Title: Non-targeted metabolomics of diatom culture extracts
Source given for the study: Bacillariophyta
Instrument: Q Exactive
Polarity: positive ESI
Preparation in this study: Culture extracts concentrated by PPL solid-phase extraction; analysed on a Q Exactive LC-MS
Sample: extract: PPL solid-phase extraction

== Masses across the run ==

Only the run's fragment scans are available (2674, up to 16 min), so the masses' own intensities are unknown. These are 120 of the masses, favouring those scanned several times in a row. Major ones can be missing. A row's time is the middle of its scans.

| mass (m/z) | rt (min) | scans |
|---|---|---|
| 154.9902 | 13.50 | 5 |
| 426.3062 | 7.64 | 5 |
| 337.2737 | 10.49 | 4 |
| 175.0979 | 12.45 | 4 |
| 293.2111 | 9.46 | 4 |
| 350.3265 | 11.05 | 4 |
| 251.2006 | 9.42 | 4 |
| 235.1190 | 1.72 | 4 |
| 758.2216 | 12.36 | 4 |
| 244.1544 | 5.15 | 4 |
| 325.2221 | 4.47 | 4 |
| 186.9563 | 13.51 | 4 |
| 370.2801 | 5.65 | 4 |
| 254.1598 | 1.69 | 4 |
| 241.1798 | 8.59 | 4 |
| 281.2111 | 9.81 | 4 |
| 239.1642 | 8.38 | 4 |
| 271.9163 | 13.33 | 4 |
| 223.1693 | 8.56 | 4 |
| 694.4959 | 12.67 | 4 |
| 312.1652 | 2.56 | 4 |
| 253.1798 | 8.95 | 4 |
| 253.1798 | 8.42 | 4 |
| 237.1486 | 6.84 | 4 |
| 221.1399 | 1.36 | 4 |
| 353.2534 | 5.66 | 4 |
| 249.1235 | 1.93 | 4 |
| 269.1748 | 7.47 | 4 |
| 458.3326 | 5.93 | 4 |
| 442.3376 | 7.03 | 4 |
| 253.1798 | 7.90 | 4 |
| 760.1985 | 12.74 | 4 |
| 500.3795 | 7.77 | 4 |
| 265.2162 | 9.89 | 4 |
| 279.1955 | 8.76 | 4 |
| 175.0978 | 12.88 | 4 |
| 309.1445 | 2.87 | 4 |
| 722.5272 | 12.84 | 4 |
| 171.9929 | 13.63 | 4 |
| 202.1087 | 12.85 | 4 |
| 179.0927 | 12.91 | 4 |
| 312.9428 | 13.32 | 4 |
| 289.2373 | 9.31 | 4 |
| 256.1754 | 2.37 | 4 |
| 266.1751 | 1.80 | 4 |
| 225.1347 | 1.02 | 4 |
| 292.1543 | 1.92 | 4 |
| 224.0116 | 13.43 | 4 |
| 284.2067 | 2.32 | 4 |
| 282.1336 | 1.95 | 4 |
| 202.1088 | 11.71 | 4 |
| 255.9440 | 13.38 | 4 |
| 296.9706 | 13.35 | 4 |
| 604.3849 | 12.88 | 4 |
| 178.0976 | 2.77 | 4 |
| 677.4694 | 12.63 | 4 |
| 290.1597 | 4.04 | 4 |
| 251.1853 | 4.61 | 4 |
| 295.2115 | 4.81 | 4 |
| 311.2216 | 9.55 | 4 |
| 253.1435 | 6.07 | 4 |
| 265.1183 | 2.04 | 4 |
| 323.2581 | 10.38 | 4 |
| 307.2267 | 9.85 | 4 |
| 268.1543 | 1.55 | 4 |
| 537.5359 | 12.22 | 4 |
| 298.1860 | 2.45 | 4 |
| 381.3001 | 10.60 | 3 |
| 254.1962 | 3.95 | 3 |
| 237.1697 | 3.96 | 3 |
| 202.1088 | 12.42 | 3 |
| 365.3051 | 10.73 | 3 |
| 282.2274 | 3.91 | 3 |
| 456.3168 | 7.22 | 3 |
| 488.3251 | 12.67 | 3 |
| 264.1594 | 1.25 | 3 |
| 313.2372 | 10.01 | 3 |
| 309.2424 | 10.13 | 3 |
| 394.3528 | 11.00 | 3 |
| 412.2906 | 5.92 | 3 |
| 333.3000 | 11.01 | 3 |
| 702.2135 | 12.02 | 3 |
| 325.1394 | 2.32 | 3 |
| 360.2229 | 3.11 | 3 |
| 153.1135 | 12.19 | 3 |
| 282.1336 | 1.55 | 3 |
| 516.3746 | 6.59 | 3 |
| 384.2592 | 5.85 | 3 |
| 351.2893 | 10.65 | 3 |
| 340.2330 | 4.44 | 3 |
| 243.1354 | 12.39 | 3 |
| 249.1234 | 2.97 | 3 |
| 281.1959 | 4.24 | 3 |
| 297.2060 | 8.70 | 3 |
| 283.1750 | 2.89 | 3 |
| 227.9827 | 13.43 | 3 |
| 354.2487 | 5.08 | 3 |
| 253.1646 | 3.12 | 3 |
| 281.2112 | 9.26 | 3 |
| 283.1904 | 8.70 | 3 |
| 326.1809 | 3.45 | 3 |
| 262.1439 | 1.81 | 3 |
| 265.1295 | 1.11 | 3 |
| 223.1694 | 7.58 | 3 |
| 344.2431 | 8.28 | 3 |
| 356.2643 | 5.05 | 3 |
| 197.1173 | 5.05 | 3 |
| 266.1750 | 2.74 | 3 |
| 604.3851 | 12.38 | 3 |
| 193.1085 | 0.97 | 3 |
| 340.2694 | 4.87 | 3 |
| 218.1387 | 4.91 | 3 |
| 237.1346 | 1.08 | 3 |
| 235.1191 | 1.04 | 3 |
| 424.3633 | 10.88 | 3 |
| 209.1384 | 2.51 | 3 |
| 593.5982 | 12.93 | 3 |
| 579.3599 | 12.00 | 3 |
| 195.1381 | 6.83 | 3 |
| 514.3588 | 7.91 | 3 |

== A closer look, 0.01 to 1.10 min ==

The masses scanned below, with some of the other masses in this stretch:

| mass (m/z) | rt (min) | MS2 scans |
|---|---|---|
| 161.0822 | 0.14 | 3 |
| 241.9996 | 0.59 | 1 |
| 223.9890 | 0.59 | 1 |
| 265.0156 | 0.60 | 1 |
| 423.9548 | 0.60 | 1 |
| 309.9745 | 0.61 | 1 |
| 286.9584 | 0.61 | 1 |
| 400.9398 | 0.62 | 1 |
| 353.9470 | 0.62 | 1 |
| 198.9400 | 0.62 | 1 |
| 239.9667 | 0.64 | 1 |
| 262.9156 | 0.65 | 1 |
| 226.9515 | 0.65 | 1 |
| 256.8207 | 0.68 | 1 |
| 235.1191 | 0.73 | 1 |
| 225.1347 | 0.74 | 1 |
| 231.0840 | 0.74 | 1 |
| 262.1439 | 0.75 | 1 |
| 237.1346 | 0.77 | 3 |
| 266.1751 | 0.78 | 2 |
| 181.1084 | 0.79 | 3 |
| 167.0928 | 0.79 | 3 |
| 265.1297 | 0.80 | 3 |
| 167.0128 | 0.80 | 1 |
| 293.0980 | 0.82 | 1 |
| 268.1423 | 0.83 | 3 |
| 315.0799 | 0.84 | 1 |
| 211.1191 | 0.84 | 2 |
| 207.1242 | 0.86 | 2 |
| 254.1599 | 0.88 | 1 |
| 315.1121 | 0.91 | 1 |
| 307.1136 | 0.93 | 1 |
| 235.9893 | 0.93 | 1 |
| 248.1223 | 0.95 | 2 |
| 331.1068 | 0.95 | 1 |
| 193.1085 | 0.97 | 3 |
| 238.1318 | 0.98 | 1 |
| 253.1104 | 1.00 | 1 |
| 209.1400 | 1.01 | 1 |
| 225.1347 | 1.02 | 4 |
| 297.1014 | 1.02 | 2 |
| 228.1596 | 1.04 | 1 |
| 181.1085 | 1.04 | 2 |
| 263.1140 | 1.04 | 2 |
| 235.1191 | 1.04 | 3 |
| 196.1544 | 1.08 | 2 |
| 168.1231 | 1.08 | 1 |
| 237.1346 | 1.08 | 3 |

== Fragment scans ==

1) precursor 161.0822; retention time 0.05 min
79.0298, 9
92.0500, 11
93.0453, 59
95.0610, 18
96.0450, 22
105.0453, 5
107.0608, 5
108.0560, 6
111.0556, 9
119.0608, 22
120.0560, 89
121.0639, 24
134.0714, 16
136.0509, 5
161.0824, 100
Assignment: Composition C8H9N4+; not identified further. Confidence 1.00.

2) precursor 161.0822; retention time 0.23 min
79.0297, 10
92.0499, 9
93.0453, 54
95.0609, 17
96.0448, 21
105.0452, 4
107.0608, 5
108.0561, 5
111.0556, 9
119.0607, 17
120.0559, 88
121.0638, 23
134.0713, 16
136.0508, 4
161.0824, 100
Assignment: Composition C8H9N4+; not identified further. Confidence 0.97.

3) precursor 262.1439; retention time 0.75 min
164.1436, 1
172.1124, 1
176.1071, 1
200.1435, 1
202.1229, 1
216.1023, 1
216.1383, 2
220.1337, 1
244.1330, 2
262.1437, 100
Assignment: Composition C15H20NO3+; not identified further. Confidence 1.00.

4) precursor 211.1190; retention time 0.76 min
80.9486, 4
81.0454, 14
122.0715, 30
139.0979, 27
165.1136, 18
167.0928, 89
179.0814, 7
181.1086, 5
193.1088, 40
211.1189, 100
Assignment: Ion C9H15N4O2+, likely [M+H]+ of C9H14N4O2; structure open. Confidence 0.95. Class: Diazines.

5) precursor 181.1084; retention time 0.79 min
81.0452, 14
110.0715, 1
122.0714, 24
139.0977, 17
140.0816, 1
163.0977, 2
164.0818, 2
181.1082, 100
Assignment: Ion C8H13N4O+, likely [M+H]+ of C8H12N4O; structure open. Confidence 1.00. Class: Diazines.
Chance of each structure for C8H12N4O [M+H]+:
N-[(4-amino-2-methylpyrimidin-5-yl)methyl]acetamide, CC(=O)NCc1cnc(C)nc1N: 0.39
other: 0.61

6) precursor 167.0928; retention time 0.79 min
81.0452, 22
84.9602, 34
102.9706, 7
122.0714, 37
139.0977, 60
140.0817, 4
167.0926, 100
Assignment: Ion C7H11N4O+, likely [M+H]+ of C7H10N4O; structure open. Confidence 0.98.
Chance of each structure for C7H10N4O [M+H]+:
4-amino-5-formamidomethyl-2-methylpyrimidine, Cc1ncc(CNC=O)c(N)n1: 0.38
other: 0.62

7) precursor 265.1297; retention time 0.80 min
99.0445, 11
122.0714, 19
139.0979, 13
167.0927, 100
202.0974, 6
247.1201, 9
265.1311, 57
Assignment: Ion C12H17N4O3+, likely [M+H]+ of C12H16N4O3; structure open. Confidence 0.76.

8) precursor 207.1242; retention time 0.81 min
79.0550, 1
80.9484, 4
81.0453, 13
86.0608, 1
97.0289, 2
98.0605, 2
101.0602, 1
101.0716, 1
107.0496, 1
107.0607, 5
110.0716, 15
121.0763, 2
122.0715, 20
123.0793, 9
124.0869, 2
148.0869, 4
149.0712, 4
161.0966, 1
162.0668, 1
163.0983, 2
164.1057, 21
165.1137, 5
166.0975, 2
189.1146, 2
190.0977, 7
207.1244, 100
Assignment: Composition C10H15N4O+; not identified further. Confidence 0.97.

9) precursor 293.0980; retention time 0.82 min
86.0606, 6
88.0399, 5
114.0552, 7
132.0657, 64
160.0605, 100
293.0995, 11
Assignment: EDTA, C10H16N2O8, [M+H]+, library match (level 2). SMILES O=C(O)CN(CCN(CC(=O)O)CC(=O)O)CC(=O)O Isomers are not excluded.

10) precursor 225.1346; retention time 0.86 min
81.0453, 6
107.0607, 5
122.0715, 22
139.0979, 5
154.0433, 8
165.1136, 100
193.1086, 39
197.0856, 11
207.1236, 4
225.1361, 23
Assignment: Ion formula probably C10H17N4O2+. Confidence 0.85.

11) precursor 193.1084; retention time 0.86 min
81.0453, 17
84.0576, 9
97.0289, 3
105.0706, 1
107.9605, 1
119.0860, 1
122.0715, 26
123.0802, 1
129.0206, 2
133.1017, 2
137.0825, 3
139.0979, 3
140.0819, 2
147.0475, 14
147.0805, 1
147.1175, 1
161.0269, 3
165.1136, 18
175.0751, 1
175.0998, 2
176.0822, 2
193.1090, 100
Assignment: Composition C9H13N4O+; not identified further. Confidence 0.91.

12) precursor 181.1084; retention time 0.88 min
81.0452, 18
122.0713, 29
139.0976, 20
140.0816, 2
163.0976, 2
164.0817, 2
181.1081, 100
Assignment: Ion C8H13N4O+, likely [M+H]+ of C8H12N4O; structure open. Confidence 1.00. Class: Diazines.
Chance of each structure for C8H12N4O [M+H]+:
N-[(4-amino-2-methylpyrimidin-5-yl)methyl]acetamide, CC(=O)NCc1cnc(C)nc1N: 0.39
other: 0.61

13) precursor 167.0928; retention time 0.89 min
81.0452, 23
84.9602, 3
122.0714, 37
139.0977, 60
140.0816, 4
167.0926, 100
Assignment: Ion C7H11N4O+, likely [M+H]+ of C7H10N4O; structure open. Confidence 0.99.
Chance of each structure for C7H10N4O [M+H]+:
4-amino-5-formamidomethyl-2-methylpyrimidine, Cc1ncc(CNC=O)c(N)n1: 0.38
other: 0.62

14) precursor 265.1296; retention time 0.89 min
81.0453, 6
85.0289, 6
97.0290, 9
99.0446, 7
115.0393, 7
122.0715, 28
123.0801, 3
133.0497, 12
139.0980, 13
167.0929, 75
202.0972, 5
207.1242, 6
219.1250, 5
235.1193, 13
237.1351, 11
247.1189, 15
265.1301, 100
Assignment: Ion formula probably C12H17N4O3+. Confidence 0.61.

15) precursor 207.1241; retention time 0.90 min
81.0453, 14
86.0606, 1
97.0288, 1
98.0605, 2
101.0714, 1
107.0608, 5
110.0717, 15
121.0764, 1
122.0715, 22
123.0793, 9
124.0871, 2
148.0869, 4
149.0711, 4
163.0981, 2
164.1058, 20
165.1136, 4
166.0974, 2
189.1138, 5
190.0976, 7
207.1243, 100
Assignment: Composition C10H15N4O+; not identified further. Confidence 0.97. Class: Diazines.

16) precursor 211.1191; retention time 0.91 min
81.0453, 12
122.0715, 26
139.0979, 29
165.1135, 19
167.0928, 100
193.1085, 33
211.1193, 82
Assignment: Ion C9H15N4O2+, likely [M+H]+ of C9H14N4O2; structure open. Confidence 0.95. Class: Diazines.

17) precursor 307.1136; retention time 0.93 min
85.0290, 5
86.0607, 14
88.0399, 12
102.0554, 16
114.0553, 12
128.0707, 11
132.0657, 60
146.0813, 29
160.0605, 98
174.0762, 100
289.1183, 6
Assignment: Ion C11H19N2O8+, likely [M+H]+ of C11H18N2O8; structure open. Confidence 0.99. Class: Carboxylic acids and derivatives.
Chance of each structure for C11H18N2O8 [M+H]+:
CC(C(=O)O)N(CCN(CC(=O)O)CC(=O)O)CC(=O)O: 0.14
COC(=O)CN(CCN(CC(=O)O)CC(=O)O)CC(=O)O (in silico): 0.04
CC(CN(CC(=O)O)CC(=O)O)N(CC(=O)O)CC(=O)O: 0.03
other: 0.79

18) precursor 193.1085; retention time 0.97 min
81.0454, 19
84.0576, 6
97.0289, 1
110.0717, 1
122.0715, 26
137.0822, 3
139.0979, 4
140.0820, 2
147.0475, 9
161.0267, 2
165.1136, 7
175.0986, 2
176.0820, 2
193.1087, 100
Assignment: Composition C9H13N4O+; not identified further. Confidence 0.91.

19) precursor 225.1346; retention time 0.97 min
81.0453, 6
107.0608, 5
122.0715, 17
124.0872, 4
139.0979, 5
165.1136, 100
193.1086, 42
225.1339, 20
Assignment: Ion formula probably C10H17N4O2+. Confidence 0.85.

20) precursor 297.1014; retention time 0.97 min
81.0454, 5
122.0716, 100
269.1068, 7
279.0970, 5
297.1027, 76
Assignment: Composition C12H17N4O3S+; not identified further. Confidence 0.98. Class: Diazines.

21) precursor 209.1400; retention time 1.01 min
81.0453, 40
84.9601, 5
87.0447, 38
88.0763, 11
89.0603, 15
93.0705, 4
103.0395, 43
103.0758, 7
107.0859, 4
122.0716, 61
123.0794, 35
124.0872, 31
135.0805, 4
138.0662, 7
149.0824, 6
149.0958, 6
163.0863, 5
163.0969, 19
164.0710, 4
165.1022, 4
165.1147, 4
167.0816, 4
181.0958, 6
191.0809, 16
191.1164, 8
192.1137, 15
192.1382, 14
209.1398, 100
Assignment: Composition C10H17N4O+; not identified further. May be an in-source fragment. Confidence 0.94.

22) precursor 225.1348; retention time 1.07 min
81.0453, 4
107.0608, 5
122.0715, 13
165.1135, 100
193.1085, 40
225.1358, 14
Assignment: Ion formula probably C10H17N4O2+. Confidence 0.85.

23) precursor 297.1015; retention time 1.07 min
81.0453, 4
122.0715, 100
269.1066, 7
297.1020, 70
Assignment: Ion formula probably C12H17N4O3S+. Confidence 0.78.

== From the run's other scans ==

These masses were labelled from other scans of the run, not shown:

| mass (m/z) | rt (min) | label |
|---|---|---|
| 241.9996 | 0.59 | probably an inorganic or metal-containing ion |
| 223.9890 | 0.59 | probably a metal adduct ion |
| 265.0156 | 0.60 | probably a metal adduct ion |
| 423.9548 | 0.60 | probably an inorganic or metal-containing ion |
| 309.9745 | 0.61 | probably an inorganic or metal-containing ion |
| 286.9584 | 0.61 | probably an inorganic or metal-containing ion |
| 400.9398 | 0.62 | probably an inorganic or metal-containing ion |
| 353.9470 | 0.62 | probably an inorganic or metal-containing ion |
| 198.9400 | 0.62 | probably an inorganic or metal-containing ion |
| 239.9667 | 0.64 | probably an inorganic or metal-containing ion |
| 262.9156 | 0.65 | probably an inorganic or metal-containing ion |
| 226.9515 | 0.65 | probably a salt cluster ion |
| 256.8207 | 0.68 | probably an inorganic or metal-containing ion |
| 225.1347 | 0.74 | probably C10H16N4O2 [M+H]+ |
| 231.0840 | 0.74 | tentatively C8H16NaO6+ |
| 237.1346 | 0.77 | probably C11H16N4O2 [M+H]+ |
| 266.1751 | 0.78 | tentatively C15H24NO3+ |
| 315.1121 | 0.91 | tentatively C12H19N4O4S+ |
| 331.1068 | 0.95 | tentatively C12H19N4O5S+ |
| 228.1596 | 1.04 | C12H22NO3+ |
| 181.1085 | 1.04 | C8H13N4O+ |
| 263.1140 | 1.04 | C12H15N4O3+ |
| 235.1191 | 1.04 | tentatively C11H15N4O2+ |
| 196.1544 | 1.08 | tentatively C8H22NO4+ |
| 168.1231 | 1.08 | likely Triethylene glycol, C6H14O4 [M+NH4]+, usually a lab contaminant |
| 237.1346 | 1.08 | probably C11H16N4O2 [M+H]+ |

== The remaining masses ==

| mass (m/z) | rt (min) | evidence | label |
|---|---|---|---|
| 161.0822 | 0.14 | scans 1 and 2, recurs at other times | C8H9N4+ (perhaps background, or a peak's tail) |
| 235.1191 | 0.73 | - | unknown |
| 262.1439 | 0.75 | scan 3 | C15H20NO3+ |
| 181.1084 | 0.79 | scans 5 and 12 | probably C8H12N4O [M+H]+ |
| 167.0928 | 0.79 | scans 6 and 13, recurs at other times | probably C7H10N4O [M+H]+ (perhaps background, or a peak's tail) |
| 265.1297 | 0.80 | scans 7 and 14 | probably C12H16N4O3 [M+H]+ |
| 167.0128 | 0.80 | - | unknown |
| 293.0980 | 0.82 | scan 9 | putatively EDTA, C10H16N2O8 [M+H]+, usually a lab contaminant |
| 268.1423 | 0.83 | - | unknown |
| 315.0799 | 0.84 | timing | probably [M+Na]+ of the molecule that gives 293.0980 (putatively EDTA), usually a lab contaminant |
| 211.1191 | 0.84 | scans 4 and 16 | probably C9H14N4O2 [M+H]+ |
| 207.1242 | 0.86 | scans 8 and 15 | C10H15N4O+ |
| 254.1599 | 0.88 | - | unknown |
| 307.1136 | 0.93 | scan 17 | probably C11H18N2O8 [M+H]+ |
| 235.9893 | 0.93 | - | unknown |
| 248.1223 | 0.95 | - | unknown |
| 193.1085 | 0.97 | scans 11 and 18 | C9H13N4O+ |
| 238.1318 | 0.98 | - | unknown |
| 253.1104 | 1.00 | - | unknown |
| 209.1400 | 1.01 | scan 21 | probably C10H17N4O+ |
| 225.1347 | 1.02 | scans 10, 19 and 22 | tentatively C10H17N4O2+ |
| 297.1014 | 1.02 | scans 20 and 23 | C12H17N4O3S+ |

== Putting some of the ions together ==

- At 0.82 min, 2 masses probably come from one molecule, putatively EDTA (C10H16N2O8), usually a lab contaminant: 293.0980 [M+H]+ and 315.0799 [M+Na]+.